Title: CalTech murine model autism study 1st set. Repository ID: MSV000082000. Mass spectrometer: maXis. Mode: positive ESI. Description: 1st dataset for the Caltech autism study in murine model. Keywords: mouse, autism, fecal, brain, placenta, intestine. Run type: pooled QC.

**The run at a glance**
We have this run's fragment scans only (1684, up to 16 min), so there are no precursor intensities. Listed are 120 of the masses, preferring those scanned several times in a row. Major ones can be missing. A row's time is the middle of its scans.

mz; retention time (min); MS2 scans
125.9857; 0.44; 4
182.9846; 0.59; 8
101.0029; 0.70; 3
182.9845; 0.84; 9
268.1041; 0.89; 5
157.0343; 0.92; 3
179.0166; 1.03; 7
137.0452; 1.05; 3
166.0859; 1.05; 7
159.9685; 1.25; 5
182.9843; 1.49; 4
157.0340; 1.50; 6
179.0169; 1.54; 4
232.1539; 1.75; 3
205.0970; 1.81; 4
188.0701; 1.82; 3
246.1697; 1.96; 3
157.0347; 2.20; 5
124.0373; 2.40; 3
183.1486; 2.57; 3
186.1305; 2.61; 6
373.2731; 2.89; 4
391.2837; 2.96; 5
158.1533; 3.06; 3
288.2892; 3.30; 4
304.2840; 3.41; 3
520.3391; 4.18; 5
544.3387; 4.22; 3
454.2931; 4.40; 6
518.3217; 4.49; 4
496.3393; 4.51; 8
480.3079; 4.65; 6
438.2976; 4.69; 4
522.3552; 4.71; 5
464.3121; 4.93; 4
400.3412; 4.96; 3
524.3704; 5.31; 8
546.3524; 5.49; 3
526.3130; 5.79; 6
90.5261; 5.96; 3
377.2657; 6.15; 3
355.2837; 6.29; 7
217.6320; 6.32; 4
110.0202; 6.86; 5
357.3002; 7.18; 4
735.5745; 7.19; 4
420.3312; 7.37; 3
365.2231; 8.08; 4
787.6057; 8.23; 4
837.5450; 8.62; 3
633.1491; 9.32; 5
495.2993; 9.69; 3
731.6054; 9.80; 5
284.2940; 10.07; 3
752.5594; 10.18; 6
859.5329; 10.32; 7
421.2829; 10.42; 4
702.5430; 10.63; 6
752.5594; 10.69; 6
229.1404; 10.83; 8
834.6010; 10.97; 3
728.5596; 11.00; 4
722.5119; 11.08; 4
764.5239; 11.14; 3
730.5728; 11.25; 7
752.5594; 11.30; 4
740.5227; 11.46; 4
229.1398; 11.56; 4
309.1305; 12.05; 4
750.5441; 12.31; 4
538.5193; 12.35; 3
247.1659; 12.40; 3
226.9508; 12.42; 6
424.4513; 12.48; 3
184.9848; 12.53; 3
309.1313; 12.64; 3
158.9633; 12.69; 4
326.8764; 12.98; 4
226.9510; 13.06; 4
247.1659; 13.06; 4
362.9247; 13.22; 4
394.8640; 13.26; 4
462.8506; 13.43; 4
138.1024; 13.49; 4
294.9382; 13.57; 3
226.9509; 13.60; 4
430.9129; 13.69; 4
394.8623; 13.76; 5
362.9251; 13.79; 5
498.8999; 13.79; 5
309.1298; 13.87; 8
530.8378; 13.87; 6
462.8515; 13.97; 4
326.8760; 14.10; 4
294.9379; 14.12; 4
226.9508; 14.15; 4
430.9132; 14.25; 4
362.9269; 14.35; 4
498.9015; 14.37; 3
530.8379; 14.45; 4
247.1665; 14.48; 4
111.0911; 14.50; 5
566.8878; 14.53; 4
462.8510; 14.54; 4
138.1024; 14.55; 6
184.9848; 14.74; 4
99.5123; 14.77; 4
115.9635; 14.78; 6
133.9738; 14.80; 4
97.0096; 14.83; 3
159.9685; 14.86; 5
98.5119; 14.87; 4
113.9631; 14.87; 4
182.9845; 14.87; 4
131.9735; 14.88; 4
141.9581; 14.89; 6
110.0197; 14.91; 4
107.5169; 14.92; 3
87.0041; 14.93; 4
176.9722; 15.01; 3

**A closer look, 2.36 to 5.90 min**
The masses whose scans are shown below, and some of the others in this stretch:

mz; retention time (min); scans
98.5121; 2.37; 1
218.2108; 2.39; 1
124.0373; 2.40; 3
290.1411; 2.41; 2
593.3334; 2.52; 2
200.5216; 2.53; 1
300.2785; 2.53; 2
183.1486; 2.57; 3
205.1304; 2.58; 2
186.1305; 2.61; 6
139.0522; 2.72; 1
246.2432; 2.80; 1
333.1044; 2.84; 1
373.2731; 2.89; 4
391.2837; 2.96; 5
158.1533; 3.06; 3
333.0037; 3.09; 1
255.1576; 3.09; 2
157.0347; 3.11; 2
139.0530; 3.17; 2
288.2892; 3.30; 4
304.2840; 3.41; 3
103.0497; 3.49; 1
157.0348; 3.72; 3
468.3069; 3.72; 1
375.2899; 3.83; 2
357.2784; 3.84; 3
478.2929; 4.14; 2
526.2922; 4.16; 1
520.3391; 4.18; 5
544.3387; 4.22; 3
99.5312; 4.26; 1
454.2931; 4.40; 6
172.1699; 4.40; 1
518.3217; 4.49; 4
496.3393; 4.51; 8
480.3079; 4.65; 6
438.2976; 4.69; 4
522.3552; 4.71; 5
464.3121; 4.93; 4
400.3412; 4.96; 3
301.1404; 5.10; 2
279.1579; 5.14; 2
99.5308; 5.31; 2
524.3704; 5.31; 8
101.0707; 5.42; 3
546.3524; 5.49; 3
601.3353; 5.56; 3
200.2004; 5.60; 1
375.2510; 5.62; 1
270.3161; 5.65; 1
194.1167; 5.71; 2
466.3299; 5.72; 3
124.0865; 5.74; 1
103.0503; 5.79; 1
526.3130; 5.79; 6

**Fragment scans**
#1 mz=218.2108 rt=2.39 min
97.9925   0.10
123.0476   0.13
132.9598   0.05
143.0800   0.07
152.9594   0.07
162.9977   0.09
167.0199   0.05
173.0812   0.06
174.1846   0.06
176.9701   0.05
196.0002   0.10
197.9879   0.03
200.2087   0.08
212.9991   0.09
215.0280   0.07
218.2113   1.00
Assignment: Best ion formula, uncertain: C12H28NO2+. This scan alone may not settle the call.

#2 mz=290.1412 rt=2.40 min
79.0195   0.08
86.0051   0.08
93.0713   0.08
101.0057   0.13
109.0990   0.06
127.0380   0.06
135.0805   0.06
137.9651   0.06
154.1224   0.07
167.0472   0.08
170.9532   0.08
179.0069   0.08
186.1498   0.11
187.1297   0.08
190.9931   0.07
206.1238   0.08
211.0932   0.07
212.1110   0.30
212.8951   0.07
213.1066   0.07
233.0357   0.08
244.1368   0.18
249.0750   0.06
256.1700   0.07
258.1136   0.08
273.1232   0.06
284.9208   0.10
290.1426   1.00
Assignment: Best ion formula, uncertain: C13H24NO4S+.

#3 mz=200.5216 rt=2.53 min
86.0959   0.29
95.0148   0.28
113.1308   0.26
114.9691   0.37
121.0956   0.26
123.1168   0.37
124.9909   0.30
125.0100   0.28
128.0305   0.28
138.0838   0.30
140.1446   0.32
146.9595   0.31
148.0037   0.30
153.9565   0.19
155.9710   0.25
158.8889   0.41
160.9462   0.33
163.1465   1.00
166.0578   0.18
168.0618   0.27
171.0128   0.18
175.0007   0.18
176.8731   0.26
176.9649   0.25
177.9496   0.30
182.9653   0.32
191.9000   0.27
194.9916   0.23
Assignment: No confident match or formula.

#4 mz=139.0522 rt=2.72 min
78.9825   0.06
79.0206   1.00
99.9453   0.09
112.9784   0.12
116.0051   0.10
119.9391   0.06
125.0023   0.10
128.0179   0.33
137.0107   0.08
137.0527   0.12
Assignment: Best ion formula, uncertain: C9H8Na+. This ion alone may not settle the call. Some main peaks are unassigned, so the spectrum may be mixed.

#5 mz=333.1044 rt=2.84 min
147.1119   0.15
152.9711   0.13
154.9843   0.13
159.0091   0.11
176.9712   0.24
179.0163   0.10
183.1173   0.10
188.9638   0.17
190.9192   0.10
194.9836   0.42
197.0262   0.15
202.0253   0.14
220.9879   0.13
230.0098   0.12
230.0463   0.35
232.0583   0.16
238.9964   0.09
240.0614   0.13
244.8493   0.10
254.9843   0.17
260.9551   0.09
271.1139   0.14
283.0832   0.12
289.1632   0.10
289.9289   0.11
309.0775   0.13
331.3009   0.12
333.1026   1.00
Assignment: Fragments with one fitting formula: 147.1119 C6H15N2O2+.

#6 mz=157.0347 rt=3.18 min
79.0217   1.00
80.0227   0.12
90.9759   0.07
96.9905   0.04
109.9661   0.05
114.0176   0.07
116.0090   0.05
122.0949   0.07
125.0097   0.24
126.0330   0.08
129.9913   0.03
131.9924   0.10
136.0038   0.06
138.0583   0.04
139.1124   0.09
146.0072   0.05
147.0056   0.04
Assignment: Best ion formula, uncertain: C4H13O2S2+. This scan alone may not settle the call. Estimated probability 0.87.
Peak assignments:
  79.0217 = C2H7OS+ loss of C2H6OS
  125.0097 = C3H9OS2+ loss of CH4O

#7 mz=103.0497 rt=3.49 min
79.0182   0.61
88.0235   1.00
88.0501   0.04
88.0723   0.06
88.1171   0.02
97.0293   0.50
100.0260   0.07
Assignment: Best ion formula, uncertain: C3H7N2O2+. This scan alone may not settle the call. Some main peaks are unassigned, so the spectrum may be mixed.

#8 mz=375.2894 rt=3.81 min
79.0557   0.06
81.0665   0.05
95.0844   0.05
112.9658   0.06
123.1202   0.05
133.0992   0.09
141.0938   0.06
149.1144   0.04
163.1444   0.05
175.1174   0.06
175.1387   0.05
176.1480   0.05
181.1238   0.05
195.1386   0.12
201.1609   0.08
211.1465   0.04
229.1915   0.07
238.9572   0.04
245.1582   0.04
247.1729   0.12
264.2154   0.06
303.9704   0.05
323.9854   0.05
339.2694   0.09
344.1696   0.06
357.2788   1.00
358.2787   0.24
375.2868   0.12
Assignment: C24H39O3+; most likely C24H38O3 as [M+H]+. No structure assigned. Estimated probability 0.76.
Peak assignments:
  95.0844 = C7H11+
  195.1386 = C12H19O2+
  339.2694 = C24H35O+ loss of 2 H2O
  357.2788 = C24H37O2+ loss of H2O
  375.2868 = precursor

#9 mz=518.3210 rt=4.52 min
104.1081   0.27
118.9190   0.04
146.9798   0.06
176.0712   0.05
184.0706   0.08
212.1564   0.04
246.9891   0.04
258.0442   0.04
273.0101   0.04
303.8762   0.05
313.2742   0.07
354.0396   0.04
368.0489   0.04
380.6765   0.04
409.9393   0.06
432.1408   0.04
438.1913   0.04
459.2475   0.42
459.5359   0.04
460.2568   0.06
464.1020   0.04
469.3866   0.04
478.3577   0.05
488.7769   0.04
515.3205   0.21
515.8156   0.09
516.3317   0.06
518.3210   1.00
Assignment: Likely the lipid LPC 16:0 (C24H50NO7P, [M+Na]+).

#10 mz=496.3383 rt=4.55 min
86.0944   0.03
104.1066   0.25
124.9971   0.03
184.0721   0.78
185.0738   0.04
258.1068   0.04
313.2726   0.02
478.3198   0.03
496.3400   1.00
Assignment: Comes out with scan 9, and the two masses fit one molecule, C24H50NO7P, as [M+Na]+ there and [M+H]+ here. LPC 16:0, C24H50NO7P, [M+H]+; lysophosphatidylcholine by its class-specific fragments.
Peak assignments:
  104.1066 = C5H14NO+
  184.0721 = C5H15NO4P+
  496.3400 = precursor

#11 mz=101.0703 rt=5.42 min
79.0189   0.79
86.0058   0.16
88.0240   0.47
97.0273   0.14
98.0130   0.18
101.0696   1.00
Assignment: Best ion formula, uncertain: C4H9N2O+. Some main peaks are unassigned, so the spectrum may be mixed.

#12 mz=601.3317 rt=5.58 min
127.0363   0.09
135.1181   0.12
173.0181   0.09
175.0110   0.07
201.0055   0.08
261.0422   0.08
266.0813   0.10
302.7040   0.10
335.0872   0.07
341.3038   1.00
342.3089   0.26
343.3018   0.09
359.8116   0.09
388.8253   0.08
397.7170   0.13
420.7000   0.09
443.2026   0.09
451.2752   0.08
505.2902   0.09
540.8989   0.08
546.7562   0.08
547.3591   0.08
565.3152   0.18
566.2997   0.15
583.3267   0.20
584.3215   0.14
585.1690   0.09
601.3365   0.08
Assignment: Tentatively the lipid LPI 18:0 (C27H53O12P, [M+H]+).

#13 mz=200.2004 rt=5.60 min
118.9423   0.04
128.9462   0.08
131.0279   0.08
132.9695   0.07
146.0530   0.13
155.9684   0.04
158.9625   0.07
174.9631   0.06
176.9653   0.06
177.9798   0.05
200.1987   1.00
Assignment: Best ion formula, uncertain: C12H26NO+.

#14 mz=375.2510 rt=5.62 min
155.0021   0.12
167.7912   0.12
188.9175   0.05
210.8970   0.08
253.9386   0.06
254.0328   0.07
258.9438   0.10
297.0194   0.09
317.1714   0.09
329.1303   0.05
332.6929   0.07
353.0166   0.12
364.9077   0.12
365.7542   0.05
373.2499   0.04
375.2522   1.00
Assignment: Ion formula C21H36NaO4+; adduct and structure open. This ion alone may not settle the call.

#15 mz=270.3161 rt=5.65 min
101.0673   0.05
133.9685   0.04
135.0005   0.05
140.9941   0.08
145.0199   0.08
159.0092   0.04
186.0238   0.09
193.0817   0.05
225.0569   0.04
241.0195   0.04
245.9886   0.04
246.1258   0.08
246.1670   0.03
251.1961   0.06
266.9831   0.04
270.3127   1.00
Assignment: Best ion formula, uncertain: C18H40N+. This scan alone may not settle the call.

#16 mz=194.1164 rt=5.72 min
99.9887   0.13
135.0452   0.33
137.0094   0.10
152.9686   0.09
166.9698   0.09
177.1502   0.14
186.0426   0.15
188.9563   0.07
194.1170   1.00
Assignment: Best ion formula, uncertain: C11H16NO2+.

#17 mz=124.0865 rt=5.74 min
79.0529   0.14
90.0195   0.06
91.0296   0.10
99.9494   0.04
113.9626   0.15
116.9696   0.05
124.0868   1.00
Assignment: C6H10N3+; most likely C6H9N3 as [M+H]+. No structure assigned.

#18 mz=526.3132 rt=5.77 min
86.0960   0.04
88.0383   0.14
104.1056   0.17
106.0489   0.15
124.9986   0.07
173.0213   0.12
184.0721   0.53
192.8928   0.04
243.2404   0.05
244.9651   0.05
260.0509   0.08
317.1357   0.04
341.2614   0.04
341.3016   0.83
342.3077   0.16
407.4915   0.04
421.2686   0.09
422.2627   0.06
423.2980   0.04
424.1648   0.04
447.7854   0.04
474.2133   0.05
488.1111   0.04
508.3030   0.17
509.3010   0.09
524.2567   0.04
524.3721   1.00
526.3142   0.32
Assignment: Ion formula C24H49NO9P+; adduct and structure open. Estimated probability 1.00. Likely class: Glycerophospholipids.
Peak assignments:
  88.0383 = C3H6NO2+
  104.1056 = C5H14NO+
  106.0489 = C3H8NO3+
  124.9986 = C2H6O4P+
  173.0213 = C3H10O6P+
  184.0721 = C5H15NO4P+
  260.0509 = C6H15NO8P+
  317.1357 = C11H26O8P+
  341.3016 = C21H41O3+
  421.2686 = C21H42O6P+
  422.2627 = C20H41NO6P+
  508.3030 = C24H47NO8P+ loss of H2O
  526.3142 = precursor

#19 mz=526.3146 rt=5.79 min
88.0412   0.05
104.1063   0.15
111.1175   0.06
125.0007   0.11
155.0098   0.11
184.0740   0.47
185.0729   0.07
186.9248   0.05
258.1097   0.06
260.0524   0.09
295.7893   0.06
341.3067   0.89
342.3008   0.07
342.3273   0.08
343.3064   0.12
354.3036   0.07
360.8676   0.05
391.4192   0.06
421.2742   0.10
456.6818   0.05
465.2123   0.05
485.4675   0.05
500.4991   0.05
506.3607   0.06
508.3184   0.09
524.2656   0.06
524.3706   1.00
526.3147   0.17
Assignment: Ion formula C24H49NO9P+; adduct and structure open. This scan alone may not settle the call.

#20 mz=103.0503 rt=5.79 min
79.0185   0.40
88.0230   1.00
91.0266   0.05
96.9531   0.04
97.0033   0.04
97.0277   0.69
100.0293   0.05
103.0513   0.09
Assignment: Best ion formula, uncertain: C3H7N2O2+. Some main peaks are unassigned, so the spectrum may be mixed.

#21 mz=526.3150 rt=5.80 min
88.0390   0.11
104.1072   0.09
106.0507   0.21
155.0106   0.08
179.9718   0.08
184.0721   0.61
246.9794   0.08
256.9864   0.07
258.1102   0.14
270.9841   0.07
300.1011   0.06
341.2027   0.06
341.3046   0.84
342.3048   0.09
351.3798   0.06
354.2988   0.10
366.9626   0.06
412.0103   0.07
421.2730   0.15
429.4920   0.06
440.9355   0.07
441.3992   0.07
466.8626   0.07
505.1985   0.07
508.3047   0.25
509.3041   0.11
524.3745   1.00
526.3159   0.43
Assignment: Ion formula C24H49NO9P+; adduct and structure open. Estimated probability 1.00. Likely class: Glycerophospholipids.
Peak assignments:
  88.0390 = C3H6NO2+
  104.1072 = C5H14NO+
  106.0507 = C3H8NO3+
  155.0106 = C3H8O5P+
  184.0721 = C5H15NO4P+
  341.3046 = C21H41O3+
  354.2988 = C21H40NO3+
  421.2730 = C21H42O6P+
  508.3047 = C24H47NO8P+ loss of H2O
  526.3159 = precursor

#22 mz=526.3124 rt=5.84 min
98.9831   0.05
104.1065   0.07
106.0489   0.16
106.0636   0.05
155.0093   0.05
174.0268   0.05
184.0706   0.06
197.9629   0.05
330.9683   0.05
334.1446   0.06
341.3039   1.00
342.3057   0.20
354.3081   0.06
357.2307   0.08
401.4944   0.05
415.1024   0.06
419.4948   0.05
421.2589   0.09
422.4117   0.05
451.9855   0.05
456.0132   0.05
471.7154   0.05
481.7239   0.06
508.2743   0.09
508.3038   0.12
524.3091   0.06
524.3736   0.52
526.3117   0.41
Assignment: Likely the lipid LPS 18:0 (C24H48NO9P, [M+H]+). Estimated probability 0.75.
Peak assignments:
  98.9831 = H4O4P+
  104.1065 = C5H14NO+
  106.0489 = C3H8NO3+
  106.0636 = C7H8N+
  155.0093 = C3H8O5P+
  341.3039 = C21H41O3+
  421.2589 = C24H37O6+
  508.3038 = C24H47NO8P+ loss of H2O
  526.3117 = precursor

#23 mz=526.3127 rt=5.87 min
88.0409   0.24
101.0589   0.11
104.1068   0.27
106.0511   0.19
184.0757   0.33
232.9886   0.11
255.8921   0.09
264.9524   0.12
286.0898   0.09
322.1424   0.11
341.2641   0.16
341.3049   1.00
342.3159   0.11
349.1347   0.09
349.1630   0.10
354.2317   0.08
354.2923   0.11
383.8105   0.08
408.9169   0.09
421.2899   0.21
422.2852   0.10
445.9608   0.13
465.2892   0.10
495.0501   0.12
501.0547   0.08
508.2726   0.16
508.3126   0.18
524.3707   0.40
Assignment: Tentatively the lipid LPS 18:0 (C24H48NO9P, [M+H]+).

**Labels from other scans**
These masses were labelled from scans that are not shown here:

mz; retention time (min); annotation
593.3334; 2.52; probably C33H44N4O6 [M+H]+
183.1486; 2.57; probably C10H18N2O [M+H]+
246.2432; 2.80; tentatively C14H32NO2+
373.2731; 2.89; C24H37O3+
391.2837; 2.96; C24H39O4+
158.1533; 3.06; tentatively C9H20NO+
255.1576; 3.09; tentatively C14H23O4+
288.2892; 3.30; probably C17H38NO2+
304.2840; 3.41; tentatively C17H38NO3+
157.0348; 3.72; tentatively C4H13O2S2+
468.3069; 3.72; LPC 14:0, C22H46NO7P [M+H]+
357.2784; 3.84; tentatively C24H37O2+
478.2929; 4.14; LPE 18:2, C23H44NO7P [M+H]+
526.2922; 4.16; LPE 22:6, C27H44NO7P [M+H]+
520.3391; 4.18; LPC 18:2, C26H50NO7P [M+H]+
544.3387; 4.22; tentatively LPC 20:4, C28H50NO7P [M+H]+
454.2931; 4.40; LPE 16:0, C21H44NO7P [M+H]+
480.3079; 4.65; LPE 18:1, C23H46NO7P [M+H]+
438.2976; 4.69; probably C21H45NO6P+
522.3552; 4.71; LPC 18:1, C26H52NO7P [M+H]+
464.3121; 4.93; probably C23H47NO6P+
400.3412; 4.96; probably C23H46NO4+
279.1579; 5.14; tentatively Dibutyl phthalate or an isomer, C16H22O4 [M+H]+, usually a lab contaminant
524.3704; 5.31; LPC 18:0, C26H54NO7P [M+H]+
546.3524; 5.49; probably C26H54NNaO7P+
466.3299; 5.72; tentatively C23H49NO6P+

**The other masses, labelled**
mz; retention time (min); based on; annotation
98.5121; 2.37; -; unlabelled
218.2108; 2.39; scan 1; tentatively C12H28NO2+
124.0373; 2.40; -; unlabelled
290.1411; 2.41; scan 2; tentatively C13H24NO4S+
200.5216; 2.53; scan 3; unlabelled
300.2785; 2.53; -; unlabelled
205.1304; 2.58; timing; probably [M+Na]+ of the molecule that gives 183.1486 (C10H18N2O)
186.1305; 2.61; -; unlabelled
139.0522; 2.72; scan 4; tentatively C9H8Na+ (the spectrum may be mixed)
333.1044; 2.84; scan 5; unlabelled
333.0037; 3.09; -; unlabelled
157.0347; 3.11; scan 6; tentatively C4H13O2S2+
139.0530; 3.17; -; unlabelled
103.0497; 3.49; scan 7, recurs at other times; tentatively C3H7N2O2+ (the spectrum may be mixed) (perhaps background, or a peak's tail)
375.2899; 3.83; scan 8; probably C24H38O3 [M+H]+
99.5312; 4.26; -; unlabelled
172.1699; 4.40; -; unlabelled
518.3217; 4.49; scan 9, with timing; probably [M+Na]+ of the molecule that gives 496.3393 (LPC 16:0)
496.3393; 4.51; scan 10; LPC 16:0, C24H50NO7P [M+H]+
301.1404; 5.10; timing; probably [M+Na]+ of the molecule that gives 279.1579 (tentatively Dibutyl phthalate or an isomer), usually a lab contaminant
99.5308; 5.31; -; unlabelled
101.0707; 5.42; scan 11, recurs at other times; tentatively C4H9N2O+ (the spectrum may be mixed) (perhaps background, or a peak's tail)
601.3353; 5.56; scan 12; tentatively LPI 18:0, C27H53O12P [M+H]+
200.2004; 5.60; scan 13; tentatively C12H26NO+
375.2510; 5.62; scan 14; probably C21H36NaO4+
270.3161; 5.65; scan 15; tentatively C18H40N+
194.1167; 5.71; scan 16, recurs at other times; tentatively C11H16NO2+ (perhaps background, or a peak's tail)
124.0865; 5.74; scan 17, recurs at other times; probably C6H9N3 [M+H]+ (perhaps background, or a peak's tail)
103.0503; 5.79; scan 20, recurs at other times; tentatively C3H7N2O2+ (the spectrum may be mixed) (perhaps background, or a peak's tail)
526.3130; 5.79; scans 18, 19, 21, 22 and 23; likely LPS 18:0, C24H48NO9P [M+H]+

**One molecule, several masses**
- At 2.57 min, 2 masses probably come from one molecule, C10H18N2O: 183.1486 [M+H]+ and 205.1304 [M+Na]+.
- At 4.51 min, 2 masses probably come from one molecule, LPC 16:0 (C24H50NO7P): 496.3393 [M+H]+ and 518.3217 [M+Na]+.
- At 5.14 min, 2 masses probably come from one molecule, tentatively Dibutyl phthalate or an isomer (C16H22O4), usually a lab contaminant: 279.1579 [M+H]+ and 301.1404 [M+Na]+.